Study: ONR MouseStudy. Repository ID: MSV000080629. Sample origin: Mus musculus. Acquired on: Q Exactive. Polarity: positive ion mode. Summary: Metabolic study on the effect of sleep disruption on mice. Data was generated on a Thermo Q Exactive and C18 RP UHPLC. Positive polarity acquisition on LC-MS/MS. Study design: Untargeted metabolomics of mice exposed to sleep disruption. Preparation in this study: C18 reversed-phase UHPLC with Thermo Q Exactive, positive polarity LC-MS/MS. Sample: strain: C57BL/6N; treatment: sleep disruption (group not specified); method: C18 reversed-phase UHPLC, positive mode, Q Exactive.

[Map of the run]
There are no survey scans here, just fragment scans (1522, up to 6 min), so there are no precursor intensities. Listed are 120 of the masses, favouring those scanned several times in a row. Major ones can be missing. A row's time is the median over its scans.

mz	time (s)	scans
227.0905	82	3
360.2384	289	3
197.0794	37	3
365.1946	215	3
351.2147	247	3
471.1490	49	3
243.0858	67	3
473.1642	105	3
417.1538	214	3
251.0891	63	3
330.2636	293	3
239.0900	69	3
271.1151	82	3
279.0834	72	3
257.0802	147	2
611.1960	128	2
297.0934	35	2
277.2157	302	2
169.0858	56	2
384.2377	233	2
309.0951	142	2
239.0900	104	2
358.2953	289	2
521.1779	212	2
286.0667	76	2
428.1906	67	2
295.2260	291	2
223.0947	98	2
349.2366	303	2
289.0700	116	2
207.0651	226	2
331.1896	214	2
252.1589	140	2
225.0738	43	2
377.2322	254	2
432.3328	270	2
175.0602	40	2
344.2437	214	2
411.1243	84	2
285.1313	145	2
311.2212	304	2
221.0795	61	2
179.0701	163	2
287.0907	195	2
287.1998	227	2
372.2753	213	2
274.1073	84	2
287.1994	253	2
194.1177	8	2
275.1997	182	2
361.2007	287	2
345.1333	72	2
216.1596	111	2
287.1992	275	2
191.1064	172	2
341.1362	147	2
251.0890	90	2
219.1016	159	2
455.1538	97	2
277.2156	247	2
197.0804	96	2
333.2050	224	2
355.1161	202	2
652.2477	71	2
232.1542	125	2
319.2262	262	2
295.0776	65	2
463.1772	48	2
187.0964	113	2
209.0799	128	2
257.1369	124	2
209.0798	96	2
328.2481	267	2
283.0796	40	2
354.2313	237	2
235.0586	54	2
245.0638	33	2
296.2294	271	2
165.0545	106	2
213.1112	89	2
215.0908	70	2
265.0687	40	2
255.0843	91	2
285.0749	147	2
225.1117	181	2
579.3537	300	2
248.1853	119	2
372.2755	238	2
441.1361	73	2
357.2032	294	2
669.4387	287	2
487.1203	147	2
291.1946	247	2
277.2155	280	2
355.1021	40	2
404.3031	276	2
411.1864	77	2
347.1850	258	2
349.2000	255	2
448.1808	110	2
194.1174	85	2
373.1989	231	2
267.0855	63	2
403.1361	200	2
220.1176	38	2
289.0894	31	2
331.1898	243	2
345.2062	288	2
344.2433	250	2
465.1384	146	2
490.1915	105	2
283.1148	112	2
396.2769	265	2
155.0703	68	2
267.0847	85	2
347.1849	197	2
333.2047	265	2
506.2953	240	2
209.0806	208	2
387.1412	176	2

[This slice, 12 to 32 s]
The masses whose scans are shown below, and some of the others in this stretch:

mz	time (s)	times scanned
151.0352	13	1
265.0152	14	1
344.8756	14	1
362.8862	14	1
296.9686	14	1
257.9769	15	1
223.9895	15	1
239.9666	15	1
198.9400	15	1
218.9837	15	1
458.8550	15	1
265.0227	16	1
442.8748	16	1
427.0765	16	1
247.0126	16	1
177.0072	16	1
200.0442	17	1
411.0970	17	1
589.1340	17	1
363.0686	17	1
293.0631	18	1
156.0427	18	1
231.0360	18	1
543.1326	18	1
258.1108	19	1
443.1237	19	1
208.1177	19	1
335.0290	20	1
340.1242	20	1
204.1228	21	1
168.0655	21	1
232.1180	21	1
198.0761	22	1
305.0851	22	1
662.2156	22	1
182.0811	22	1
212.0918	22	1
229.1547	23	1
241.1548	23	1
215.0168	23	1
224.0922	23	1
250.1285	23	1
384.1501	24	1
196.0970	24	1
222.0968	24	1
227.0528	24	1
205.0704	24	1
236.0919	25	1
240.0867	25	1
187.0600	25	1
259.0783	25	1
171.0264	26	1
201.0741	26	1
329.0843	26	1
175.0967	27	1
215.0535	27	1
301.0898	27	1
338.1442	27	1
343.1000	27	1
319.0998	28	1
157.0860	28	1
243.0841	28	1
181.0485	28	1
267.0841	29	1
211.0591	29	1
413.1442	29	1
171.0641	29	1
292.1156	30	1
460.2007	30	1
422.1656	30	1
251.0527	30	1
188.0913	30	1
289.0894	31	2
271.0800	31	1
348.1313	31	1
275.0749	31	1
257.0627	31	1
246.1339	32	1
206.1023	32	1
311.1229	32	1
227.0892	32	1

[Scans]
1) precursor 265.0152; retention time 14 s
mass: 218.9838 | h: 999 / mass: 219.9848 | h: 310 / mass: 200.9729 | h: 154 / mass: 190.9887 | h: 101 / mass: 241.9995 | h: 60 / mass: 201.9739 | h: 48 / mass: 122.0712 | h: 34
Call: Likely metal adduct ion.

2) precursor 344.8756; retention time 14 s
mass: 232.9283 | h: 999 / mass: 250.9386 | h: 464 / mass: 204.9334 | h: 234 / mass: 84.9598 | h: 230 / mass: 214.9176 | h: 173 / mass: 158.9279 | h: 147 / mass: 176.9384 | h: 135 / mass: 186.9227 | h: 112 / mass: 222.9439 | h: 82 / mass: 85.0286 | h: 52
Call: Likely inorganic or metal-containing ion.

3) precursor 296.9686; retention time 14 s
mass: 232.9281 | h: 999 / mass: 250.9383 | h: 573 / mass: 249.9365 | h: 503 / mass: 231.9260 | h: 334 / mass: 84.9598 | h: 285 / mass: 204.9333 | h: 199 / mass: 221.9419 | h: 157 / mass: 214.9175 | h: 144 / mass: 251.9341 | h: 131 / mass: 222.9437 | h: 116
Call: Likely inorganic or metal-containing ion.

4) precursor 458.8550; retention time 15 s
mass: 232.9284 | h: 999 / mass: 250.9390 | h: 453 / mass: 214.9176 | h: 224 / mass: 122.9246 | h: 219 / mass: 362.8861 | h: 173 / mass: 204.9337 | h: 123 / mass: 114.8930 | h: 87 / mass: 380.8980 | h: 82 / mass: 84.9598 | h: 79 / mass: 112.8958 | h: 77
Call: Likely inorganic or metal-containing ion.

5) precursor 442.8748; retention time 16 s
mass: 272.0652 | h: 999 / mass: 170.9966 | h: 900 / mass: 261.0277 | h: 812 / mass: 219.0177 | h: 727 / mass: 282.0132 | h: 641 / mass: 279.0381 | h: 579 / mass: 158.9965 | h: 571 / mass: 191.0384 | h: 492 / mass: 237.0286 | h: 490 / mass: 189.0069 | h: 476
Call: No confident formula. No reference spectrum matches.

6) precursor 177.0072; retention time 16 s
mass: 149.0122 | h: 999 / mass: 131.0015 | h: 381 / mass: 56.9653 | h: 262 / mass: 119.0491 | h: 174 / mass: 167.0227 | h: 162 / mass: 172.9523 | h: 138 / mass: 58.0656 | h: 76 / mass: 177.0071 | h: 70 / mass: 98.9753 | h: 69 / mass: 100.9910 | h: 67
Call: Probably not a sample metabolite as such: calcium adduct ion, CaC4H9O5+.

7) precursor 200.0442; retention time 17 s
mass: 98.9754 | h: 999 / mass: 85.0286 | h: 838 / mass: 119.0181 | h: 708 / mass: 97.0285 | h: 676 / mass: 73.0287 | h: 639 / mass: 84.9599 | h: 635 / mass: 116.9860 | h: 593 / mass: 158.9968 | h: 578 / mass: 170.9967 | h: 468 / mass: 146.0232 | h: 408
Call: No confident formula. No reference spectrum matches.

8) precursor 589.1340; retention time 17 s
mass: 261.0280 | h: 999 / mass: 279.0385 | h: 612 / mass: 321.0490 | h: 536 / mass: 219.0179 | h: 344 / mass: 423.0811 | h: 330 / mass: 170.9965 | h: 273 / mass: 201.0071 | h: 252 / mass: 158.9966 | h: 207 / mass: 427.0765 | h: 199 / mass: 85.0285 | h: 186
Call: Fragments with one fitting formula: 85.0285 C4H5O2+. No confident formula. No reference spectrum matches.

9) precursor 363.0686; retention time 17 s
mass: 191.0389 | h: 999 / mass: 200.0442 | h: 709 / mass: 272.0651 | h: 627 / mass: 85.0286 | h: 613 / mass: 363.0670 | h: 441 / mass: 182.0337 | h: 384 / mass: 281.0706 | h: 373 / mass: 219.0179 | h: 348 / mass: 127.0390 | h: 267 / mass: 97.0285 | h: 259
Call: Fragments with one fitting formula: 85.0286 C4H5O2+. No confident formula. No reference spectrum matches.

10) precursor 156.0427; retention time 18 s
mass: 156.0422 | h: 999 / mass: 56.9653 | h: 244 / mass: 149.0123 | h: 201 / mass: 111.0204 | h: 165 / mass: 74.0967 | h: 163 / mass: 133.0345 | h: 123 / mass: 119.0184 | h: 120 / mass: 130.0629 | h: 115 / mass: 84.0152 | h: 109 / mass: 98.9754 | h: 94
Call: Losses from the precursor: CH3NO to 111.0204. No confident formula. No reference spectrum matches.

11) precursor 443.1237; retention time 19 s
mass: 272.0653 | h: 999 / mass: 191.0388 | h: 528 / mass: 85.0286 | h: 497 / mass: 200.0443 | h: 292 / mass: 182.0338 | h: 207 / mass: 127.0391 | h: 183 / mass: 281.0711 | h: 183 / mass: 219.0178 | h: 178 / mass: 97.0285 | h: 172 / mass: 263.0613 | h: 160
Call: Likely metal adduct ion.

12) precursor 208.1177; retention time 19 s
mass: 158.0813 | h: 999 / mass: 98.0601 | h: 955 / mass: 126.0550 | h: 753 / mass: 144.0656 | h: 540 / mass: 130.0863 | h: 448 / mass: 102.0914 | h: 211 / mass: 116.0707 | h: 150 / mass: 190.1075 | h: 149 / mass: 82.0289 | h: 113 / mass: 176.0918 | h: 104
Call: The ion is C8H18NO5+.
Fragment ions: 190.1075 C8H16NO4+ loss of H2O | 176.0918 C7H14NO4+ loss of CH4O | 158.0813 C7H12NO3+ | 144.0656 C6H10NO3+ | 130.0863 C6H12NO2+ loss of C2H6O3 | 126.0550 C6H8NO2+ | 116.0707 C5H10NO2+ loss of C3H8O3 | 102.0914 C5H12NO+ | 98.0601 C5H8NO+ | 82.0289 C4H4NO+

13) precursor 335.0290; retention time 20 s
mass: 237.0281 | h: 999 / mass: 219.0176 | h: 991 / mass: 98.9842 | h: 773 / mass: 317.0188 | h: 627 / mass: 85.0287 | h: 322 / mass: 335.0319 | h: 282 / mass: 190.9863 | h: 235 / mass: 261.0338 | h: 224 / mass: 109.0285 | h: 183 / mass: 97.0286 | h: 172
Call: Losses from the precursor: H2O to 317.0188. Fragments with one fitting formula: 97.0286 C5H5O2+, 85.0287 C4H5O2+. No confident formula. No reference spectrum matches.

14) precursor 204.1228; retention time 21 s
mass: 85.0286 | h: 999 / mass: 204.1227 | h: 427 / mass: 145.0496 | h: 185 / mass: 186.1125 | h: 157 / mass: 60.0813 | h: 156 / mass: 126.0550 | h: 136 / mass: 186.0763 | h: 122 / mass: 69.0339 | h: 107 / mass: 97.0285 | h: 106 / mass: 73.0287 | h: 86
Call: The ion is C9H18NO4+.
Fragment ions: 204.1227 precursor | 186.1125 C9H16NO3+ loss of H2O | 145.0496 C6H9O4+ loss of C3H9N | 126.0550 C6H8NO2+ | 97.0285 C5H5O2+ | 85.0286 C4H5O2+ | 73.0287 C3H5O2+ | 69.0339 C4H5O+ | 60.0813 C3H10N+

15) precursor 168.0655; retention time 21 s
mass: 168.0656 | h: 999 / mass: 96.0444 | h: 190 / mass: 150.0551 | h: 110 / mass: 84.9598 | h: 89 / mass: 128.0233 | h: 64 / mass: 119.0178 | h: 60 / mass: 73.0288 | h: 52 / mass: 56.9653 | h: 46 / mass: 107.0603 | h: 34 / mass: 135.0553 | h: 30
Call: The ion is C8H10NO3+.
Fragment ions: 168.0656 precursor | 150.0551 C8H8NO2+ loss of H2O | 96.0444 C5H6NO+ loss of C3H4O2 | 73.0288 C3H5O2+ loss of C5H5NO

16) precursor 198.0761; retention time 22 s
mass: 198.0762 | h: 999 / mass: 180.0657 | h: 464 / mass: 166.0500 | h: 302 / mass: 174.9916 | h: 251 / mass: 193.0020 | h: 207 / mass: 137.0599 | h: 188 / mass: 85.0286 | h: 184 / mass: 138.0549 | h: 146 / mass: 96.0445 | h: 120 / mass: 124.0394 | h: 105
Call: Losses from the precursor: H2O to 180.0657, CH4O to 166.0500, C2H4O2 to 138.0549. Fragments with one fitting formula: 85.0286 C4H5O2+. No confident formula. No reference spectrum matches.

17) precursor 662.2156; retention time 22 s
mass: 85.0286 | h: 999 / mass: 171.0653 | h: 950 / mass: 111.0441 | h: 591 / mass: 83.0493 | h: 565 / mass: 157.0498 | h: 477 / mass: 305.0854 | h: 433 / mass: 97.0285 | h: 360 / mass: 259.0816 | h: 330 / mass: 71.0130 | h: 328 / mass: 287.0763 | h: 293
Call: Likely formula C24H36O20 ([M+NH4]+, ion C24H40NO20+). Likely class: Organooxygen compounds.
Fragment ions: 305.0854 C12H17O9+ | 287.0763 C12H15O8+ | 259.0816 C11H15O7+ | 171.0653 C8H11O4+ | 157.0498 C7H9O4+ | 111.0441 C6H7O2+ | 97.0285 C5H5O2+ | 85.0286 C4H5O2+ | 83.0493 C5H7O+ | 71.0130 C3H3O2+

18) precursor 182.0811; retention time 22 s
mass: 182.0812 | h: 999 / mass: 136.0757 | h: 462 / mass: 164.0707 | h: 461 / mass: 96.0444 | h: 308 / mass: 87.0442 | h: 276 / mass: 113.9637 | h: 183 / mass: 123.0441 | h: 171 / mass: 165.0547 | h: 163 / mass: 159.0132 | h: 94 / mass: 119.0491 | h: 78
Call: The ion is C9H12NO3+.
Fragment ions: 182.0812 precursor | 165.0547 C9H9O3+ loss of NH3 | 164.0707 C9H10NO2+ loss of H2O | 136.0757 C8H10NO+ loss of CH2O2 | 123.0441 C7H7O2+ loss of C2H5NO | 119.0491 C8H7O+ loss of CH5NO2 | 96.0444 C5H6NO+ loss of C4H6O2 | 87.0442 C4H7O2+ loss of C5H5NO

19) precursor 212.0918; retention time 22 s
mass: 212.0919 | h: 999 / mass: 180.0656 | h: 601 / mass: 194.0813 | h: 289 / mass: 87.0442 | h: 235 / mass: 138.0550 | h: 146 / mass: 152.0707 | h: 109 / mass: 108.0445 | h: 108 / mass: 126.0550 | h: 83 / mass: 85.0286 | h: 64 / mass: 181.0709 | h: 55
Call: The ion is C10H14NO4+.
Fragment ions: 212.0919 precursor | 194.0813 C10H12NO3+ loss of H2O | 180.0656 C9H10NO3+ loss of CH4O | 152.0707 C8H10NO2+ loss of C2H4O2 | 138.0550 C7H8NO2+ loss of C3H6O2 | 126.0550 C6H8NO2+ loss of C4H6O2 | 108.0445 C6H6NO+ | 87.0442 C4H7O2+ | 85.0286 C4H5O2+

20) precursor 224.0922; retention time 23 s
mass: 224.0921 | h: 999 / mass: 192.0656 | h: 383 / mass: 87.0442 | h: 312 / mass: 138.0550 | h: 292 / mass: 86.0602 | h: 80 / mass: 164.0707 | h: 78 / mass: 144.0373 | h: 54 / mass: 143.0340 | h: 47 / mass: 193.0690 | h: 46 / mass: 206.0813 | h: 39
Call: The ion is C11H14NO4+. A better scan would help confirm this.
Fragment ions: 224.0921 precursor | 206.0813 C11H12NO3+ loss of H2O | 192.0656 C10H10NO3+ loss of CH4O | 164.0707 C9H10NO2+ loss of C2H4O2 | 143.0340 C6H7O4+ loss of C5H7N | 138.0550 C7H8NO2+ loss of C4H6O2 | 87.0442 C4H7O2+ | 86.0602 C4H8NO+

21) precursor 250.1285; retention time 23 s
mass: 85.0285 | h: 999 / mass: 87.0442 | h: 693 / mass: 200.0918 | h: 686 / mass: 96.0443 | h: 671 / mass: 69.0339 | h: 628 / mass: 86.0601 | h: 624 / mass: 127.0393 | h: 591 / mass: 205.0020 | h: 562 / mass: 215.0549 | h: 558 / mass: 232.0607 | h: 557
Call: Tentative composition C10H20NO6+.
Fragment ions: 200.0918 C9H14NO4+ | 127.0393 C6H7O3+ | 96.0443 C5H6NO+ | 87.0442 C4H7O2+ | 86.0601 C4H8NO+ | 85.0285 C4H5O2+ | 69.0339 C4H5O+

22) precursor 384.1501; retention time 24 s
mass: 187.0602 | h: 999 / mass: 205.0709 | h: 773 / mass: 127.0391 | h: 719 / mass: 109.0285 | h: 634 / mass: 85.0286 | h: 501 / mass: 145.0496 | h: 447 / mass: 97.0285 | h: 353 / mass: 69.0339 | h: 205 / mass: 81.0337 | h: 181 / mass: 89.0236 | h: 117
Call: Likely formula C14H22O11 ([M+NH4]+, ion C14H26NO11+).
Fragment ions: 205.0709 C8H13O6+ | 187.0602 C8H11O5+ | 145.0496 C6H9O4+ | 127.0391 C6H7O3+ | 109.0285 C6H5O2+ | 97.0285 C5H5O2+ | 89.0236 C3H5O3+ | 85.0286 C4H5O2+ | 81.0337 C5H5O+ | 69.0339 C4H5O+

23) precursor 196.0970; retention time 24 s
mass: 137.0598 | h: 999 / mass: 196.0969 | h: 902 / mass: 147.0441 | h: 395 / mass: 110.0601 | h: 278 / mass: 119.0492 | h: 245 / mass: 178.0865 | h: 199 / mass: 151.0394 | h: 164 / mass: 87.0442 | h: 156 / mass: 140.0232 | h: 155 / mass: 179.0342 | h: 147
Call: The ion is C10H14NO3+.
Fragment ions: 196.0969 precursor | 178.0865 C10H12NO2+ loss of H2O | 151.0394 C8H7O3+ loss of C2H7N | 147.0441 C9H7O2+ | 137.0598 C8H9O2+ loss of C2H5NO | 119.0492 C8H7O+ loss of C2H7NO2 | 110.0601 C6H8NO+ loss of C4H6O2 | 87.0442 C4H7O2+

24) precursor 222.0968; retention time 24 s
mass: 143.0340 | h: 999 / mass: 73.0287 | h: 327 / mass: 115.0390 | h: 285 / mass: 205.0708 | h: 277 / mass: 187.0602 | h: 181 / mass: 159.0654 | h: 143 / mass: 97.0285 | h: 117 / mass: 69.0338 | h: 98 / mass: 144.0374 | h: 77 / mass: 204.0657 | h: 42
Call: Likely formula C8H12O6 ([M+NH4]+, ion C8H16NO6+).
Fragment ions: 205.0708 C8H13O6+ loss of NH3 | 187.0602 C8H11O5+ loss of H2O + NH3 | 159.0654 C7H11O4+ loss of CH5NO2 | 143.0340 C6H7O4+ | 115.0390 C5H7O3+ | 97.0285 C5H5O2+ | 73.0287 C3H5O2+ | 69.0338 C4H5O+

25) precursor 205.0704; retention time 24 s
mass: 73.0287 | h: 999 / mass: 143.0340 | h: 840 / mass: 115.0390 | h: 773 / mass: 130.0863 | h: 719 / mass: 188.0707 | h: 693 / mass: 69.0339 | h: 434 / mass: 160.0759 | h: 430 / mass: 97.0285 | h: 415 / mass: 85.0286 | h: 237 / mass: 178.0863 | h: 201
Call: Comes out with scan 24, and the two masses fit one molecule, C8H12O6, as [M+NH4]+ there and [M+H]+ here. So this ion is probably C8H13O6+.
Fragment ions: 143.0340 C6H7O4+ loss of C2H6O2 | 115.0390 C5H7O3+ loss of C3H6O3 | 97.0285 C5H5O2+ | 85.0286 C4H5O2+ | 73.0287 C3H5O2+ | 69.0339 C4H5O+

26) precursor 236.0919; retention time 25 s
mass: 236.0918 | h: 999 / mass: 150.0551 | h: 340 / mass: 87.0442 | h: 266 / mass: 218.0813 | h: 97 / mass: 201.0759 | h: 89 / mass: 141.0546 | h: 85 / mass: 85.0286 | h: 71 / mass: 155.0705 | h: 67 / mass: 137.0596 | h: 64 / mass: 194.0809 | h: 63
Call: Tentative composition C12H14NO4+.
Fragment ions: 236.0918 precursor | 218.0813 C12H12NO3+ loss of H2O | 194.0809 C10H12NO3+ loss of C2H2O | 155.0705 C8H11O3+ loss of C4H3NO | 150.0551 C8H8NO2+ loss of C4H6O2 | 141.0546 C7H9O3+ loss of C5H5NO | 137.0596 C8H9O2+ loss of C4H5NO2 | 87.0442 C4H7O2+ | 85.0286 C4H5O2+

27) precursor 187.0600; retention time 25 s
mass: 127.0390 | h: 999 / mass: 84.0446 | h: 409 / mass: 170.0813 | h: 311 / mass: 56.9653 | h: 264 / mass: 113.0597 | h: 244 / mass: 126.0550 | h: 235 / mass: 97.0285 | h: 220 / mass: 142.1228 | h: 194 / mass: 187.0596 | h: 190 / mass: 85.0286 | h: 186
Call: The ion is C8H11O5+.
Fragment ions: 187.0596 precursor | 127.0390 C6H7O3+ loss of C2H4O2 | 113.0597 C6H9O2+ loss of C2H2O3 | 97.0285 C5H5O2+ loss of C3H6O3 | 85.0286 C4H5O2+
Candidates for C8H10O5 [M+H]+, with the chance of each: CC(=O)OC1COC(C=O)=CC1O, p=0.05 | CC(=O)OC1C2OCC(O2)C2OC21, p=0.05 | Kjellmanianone, COC(=O)C1(O)CC(OC)=CC1=O, p=0.03 | none of these, p=0.87

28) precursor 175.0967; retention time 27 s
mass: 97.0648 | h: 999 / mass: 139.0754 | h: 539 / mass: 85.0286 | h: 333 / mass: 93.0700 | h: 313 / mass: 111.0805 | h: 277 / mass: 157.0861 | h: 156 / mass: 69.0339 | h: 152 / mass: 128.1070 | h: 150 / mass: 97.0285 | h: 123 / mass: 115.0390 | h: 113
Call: Likely formula C8H14O4 ([M+H]+, ion C8H15O4+).
Fragment ions: 157.0861 C8H13O3+ loss of H2O | 139.0754 C8H11O2+ loss of 2 H2O | 115.0390 C5H7O3+ loss of C3H8O | 111.0805 C7H11O+ loss of CH2O2 + H2O | 97.0648 C6H9O+ loss of C2H6O3 | 97.0285 C5H5O2+ | 93.0700 C7H9+ | 85.0286 C4H5O2+ loss of C4H10O2 | 69.0339 C4H5O+

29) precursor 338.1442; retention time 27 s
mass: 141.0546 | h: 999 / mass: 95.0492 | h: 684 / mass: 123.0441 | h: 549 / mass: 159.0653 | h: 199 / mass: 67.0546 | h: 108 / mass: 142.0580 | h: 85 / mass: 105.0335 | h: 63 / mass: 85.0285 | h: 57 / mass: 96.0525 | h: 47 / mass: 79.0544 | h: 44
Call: Likely formula C13H20O9 ([M+NH4]+, ion C13H24NO9+).
Fragment ions: 159.0653 C7H11O4+ | 141.0546 C7H9O3+ | 123.0441 C7H7O2+ | 105.0335 C7H5O+ | 95.0492 C6H7O+ | 85.0285 C4H5O2+ | 79.0544 C6H7+ | 67.0546 C5H7+

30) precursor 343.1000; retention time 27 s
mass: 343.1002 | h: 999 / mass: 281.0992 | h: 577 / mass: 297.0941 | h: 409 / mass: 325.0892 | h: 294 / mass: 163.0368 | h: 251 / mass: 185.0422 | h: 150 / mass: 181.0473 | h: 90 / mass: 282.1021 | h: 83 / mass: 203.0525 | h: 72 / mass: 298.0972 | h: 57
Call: Comes out with scan 29, and the two masses fit one molecule, C13H20O9, as [M+NH4]+ there and [M+Na]+ here. So this ion is probably C13H20NaO9+.
Fragment ions: 343.1002 precursor | 325.0892 C13H18NaO8+ loss of H2O | 297.0941 C12H18NaO7+ loss of CH2O2 | 281.0992 C12H18NaO6+ loss of CH2O3 | 203.0525 C6H12NaO6+ | 185.0422 C6H10NaO5+ | 181.0473 C7H10NaO4+ | 163.0368 C7H8NaO3+

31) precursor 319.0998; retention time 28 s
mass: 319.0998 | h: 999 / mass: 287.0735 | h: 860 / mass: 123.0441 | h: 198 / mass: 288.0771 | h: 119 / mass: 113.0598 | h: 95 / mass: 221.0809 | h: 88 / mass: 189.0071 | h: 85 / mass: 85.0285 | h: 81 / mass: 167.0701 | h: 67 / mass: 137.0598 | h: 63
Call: Likely formula C11H20O9 ([M+Na]+, ion C11H20NaO9+). Another ion of the same compound would help confirm this.
Fragment ions: 319.0998 precursor | 287.0735 C10H16NaO8+ loss of CH4O | 167.0701 C9H11O3+ | 137.0598 C8H9O2+ | 123.0441 C7H7O2+ | 113.0598 C6H9O2+ | 85.0285 C4H5O2+

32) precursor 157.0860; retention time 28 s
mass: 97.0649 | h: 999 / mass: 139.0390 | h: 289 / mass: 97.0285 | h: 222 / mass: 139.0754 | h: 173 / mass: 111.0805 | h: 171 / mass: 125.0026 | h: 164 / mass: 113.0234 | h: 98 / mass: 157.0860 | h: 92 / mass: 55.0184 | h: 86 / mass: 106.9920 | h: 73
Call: Elutes with scan 28, and the two masses fit one molecule, C8H14O4, as [M+H]+ there and [M+H-H2O]+ here. That would make the ion C8H13O3+.
Fragment ions: 157.0860 precursor | 139.0754 C8H11O2+ loss of H2O | 113.0234 C5H5O3+ loss of C3H8 | 111.0805 C7H11O+ loss of CH2O2 | 97.0649 C6H9O+ loss of C2H4O2 | 97.0285 C5H5O2+ loss of C3H8O | 55.0184 C3H3O+

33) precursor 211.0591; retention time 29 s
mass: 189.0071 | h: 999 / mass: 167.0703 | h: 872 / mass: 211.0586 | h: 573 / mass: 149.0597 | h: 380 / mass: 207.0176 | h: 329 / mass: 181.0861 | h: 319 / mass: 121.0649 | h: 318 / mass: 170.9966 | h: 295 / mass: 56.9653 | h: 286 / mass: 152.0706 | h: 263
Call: Tentative composition C10H11O5+. This spectrum alone may not be enough to confirm it.

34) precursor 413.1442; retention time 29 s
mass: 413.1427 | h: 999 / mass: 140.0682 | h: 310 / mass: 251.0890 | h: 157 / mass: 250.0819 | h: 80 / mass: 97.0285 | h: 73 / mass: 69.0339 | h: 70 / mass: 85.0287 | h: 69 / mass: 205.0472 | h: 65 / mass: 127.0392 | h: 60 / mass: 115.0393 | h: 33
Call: Tentative composition C18H22N4NaO6+. A better scan would help confirm this.
Fragment ions: 413.1427 precursor | 250.0819 C11H12N3O4+ | 140.0682 C5H11NNaO2+ | 127.0392 C6H7O3+ | 115.0393 C5H7O3+ | 97.0285 C5H5O2+ | 85.0287 C4H5O2+ | 69.0339 C4H5O+

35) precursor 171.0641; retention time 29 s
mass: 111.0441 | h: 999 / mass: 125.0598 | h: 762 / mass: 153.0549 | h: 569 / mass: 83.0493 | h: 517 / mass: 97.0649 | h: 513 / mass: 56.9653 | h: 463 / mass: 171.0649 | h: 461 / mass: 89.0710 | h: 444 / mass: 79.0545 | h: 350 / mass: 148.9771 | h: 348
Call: Losses from the precursor: H2O to 153.0549, CH2O2 to 125.0598, C2H4O2 to 111.0441, C2H2O3 to 97.0649. Fragments with one fitting formula: 153.0549 C8H9O3+, 89.0710 C3H9N2O+, 83.0493 C5H7O+, 79.0545 C6H7+. No confident formula. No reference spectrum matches.

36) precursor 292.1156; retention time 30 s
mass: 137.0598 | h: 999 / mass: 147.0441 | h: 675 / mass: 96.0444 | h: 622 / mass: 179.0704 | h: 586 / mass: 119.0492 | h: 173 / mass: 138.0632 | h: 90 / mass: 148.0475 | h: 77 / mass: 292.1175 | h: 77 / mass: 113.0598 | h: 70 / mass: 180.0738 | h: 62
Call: Tentative composition C15H18NO5+.
Fragment ions: 292.1175 precursor | 179.0704 C10H11O3+ | 147.0441 C9H7O2+ | 137.0598 C8H9O2+ | 119.0492 C8H7O+ | 113.0598 C6H9O2+ | 96.0444 C5H6NO+

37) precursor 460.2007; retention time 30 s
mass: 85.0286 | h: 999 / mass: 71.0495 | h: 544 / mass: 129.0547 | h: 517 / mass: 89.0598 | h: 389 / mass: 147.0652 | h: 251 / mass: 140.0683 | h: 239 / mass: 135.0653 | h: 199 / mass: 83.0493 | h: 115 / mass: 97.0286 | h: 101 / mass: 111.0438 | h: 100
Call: Tentative composition C17H34NO13+.
Fragment ions: 147.0652 C6H11O4+ | 135.0653 C5H11O4+ | 129.0547 C6H9O3+ | 111.0438 C6H7O2+ | 97.0286 C5H5O2+ | 89.0598 C4H9O2+ | 85.0286 C4H5O2+ | 83.0493 C5H7O+ | 71.0495 C4H7O+
Candidates for C17H30O13 [M+NH4]+, with the chance of each: CC1OC(O)C(O)C(OC2OC(C)C(O)C(OC3OC(CO)C(O)C3O)C2O)C1O, p=0.05 | CC1OC(OC2C(O)COC(O)C2OC2OC(C)C(O)C(O)C2O)C(O)C(O)C1O, p=0.05 | none of these, p=0.90

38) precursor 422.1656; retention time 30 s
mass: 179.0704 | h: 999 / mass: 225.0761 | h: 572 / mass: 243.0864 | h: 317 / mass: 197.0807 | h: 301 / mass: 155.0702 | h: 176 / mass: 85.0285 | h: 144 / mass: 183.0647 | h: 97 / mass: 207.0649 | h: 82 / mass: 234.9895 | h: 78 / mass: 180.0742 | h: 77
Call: Likely formula C17H24O11 ([M+NH4]+, ion C17H28NO11+).
Fragment ions: 243.0864 C11H15O6+ | 225.0761 C11H13O5+ | 207.0649 C11H11O4+ | 197.0807 C10H13O4+ | 183.0647 C9H11O4+ | 179.0704 C10H11O3+ | 155.0702 C8H11O3+ | 85.0285 C4H5O2+

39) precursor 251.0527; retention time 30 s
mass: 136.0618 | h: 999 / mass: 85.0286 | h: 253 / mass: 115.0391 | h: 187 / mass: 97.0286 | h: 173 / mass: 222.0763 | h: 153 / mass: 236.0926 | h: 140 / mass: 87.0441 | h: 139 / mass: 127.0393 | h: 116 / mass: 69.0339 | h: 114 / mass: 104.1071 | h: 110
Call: Fragments with one fitting formula: 127.0393 C6H7O3+, 115.0391 C5H7O3+, 97.0286 C5H5O2+, 87.0441 C4H7O2+, 85.0286 C4H5O2+, 69.0339 C4H5O+. No confident formula. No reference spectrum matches.

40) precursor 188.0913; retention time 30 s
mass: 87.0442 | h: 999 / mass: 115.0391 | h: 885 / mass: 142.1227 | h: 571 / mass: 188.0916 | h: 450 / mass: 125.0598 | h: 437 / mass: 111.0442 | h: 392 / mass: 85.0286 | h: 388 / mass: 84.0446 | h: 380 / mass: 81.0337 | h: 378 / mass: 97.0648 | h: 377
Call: The ion is C8H14NO4+.
Fragment ions: 188.0916 precursor | 125.0598 C7H9O2+ loss of CH5NO2 | 115.0391 C5H7O3+ loss of C3H7NO | 111.0442 C6H7O2+ loss of C2H7NO2 | 97.0648 C6H9O+ loss of C2H5NO3 | 87.0442 C4H7O2+ | 85.0286 C4H5O2+ | 81.0337 C5H5O+

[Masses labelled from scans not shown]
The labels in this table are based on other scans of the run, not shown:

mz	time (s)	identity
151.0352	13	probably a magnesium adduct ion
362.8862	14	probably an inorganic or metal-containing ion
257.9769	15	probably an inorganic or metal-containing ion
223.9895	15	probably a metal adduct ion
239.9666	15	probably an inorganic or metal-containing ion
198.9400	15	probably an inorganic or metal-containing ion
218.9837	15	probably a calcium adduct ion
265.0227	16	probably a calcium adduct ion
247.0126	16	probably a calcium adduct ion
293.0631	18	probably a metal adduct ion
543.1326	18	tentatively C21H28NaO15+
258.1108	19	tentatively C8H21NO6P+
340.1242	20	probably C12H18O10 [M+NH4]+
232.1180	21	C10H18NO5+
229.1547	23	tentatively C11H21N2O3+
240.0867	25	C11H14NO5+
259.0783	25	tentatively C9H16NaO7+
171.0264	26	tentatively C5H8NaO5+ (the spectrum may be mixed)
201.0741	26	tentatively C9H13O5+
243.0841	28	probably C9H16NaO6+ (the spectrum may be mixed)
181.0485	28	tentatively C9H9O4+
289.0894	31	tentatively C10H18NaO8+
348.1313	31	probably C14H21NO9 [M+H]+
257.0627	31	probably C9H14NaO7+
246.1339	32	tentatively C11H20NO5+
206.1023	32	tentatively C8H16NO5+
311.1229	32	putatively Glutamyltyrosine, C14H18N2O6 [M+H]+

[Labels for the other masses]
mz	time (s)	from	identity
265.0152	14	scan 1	probably a metal adduct ion
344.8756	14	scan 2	probably an inorganic or metal-containing ion
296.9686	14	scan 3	probably an inorganic or metal-containing ion
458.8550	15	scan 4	probably an inorganic or metal-containing ion
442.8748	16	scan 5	unknown
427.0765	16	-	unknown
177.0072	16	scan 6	probably a calcium adduct ion
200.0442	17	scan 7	unknown
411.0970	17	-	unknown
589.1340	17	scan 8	unknown
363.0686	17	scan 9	unknown
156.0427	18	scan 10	unknown
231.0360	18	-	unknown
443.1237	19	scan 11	probably a metal adduct ion
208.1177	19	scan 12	C8H18NO5+
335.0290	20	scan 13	unknown
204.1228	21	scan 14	C9H18NO4+
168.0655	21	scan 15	C8H10NO3+
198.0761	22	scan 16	unknown
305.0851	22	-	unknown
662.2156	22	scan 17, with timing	probably [2M+NH4]+ of the molecule that gives 340.1242 (C12H18O10)
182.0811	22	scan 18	C9H12NO3+
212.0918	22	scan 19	C10H14NO4+
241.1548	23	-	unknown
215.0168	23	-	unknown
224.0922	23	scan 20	probably C11H14NO4+
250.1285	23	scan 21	tentatively C10H20NO6+
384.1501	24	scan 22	probably C14H22O11 [M+NH4]+
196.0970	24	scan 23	C10H14NO3+
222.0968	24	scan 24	probably C8H12O6 [M+NH4]+
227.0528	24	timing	probably [M+Na]+ of the molecule that gives 222.0968 (C8H12O6)
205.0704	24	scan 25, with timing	probably [M+H]+ of the molecule that gives 222.0968 (C8H12O6)
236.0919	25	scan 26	tentatively C12H14NO4+
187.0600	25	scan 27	C8H11O5+
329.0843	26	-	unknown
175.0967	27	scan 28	probably C8H14O4 [M+H]+
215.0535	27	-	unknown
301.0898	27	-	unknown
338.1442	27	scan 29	probably C13H20O9 [M+NH4]+
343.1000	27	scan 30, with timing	probably [M+Na]+ of the molecule that gives 338.1442 (C13H20O9)
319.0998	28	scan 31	probably C11H20O9 [M+Na]+
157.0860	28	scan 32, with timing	probably [M+H-H2O]+ of the molecule that gives 175.0967 (C8H14O4)
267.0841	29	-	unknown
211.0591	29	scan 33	tentatively C10H11O5+
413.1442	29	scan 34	tentatively C18H22N4NaO6+
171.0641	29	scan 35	unknown
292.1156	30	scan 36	tentatively C15H18NO5+
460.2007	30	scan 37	tentatively C17H34NO13+
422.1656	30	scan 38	probably C17H24O11 [M+NH4]+
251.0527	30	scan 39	unknown
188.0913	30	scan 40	C8H14NO4+
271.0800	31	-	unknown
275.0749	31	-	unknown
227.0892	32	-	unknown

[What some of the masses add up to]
- At 20 s, 2 masses probably come from one molecule, C12H18O10: 340.1242 [M+NH4]+ and 662.2156 [2M+NH4]+.
- At 24 s, 3 masses probably come from one molecule, C8H12O6: 222.0968 [M+NH4]+, 205.0704 [M+H]+ and 227.0528 [M+Na]+.
- At 27 s, 2 masses probably come from one molecule, C8H14O4: 175.0967 [M+H]+ and 157.0860 [M+H-H2O]+.
- At 27 s, 2 masses probably come from one molecule, C13H20O9: 338.1442 [M+NH4]+ and 343.1000 [M+Na]+.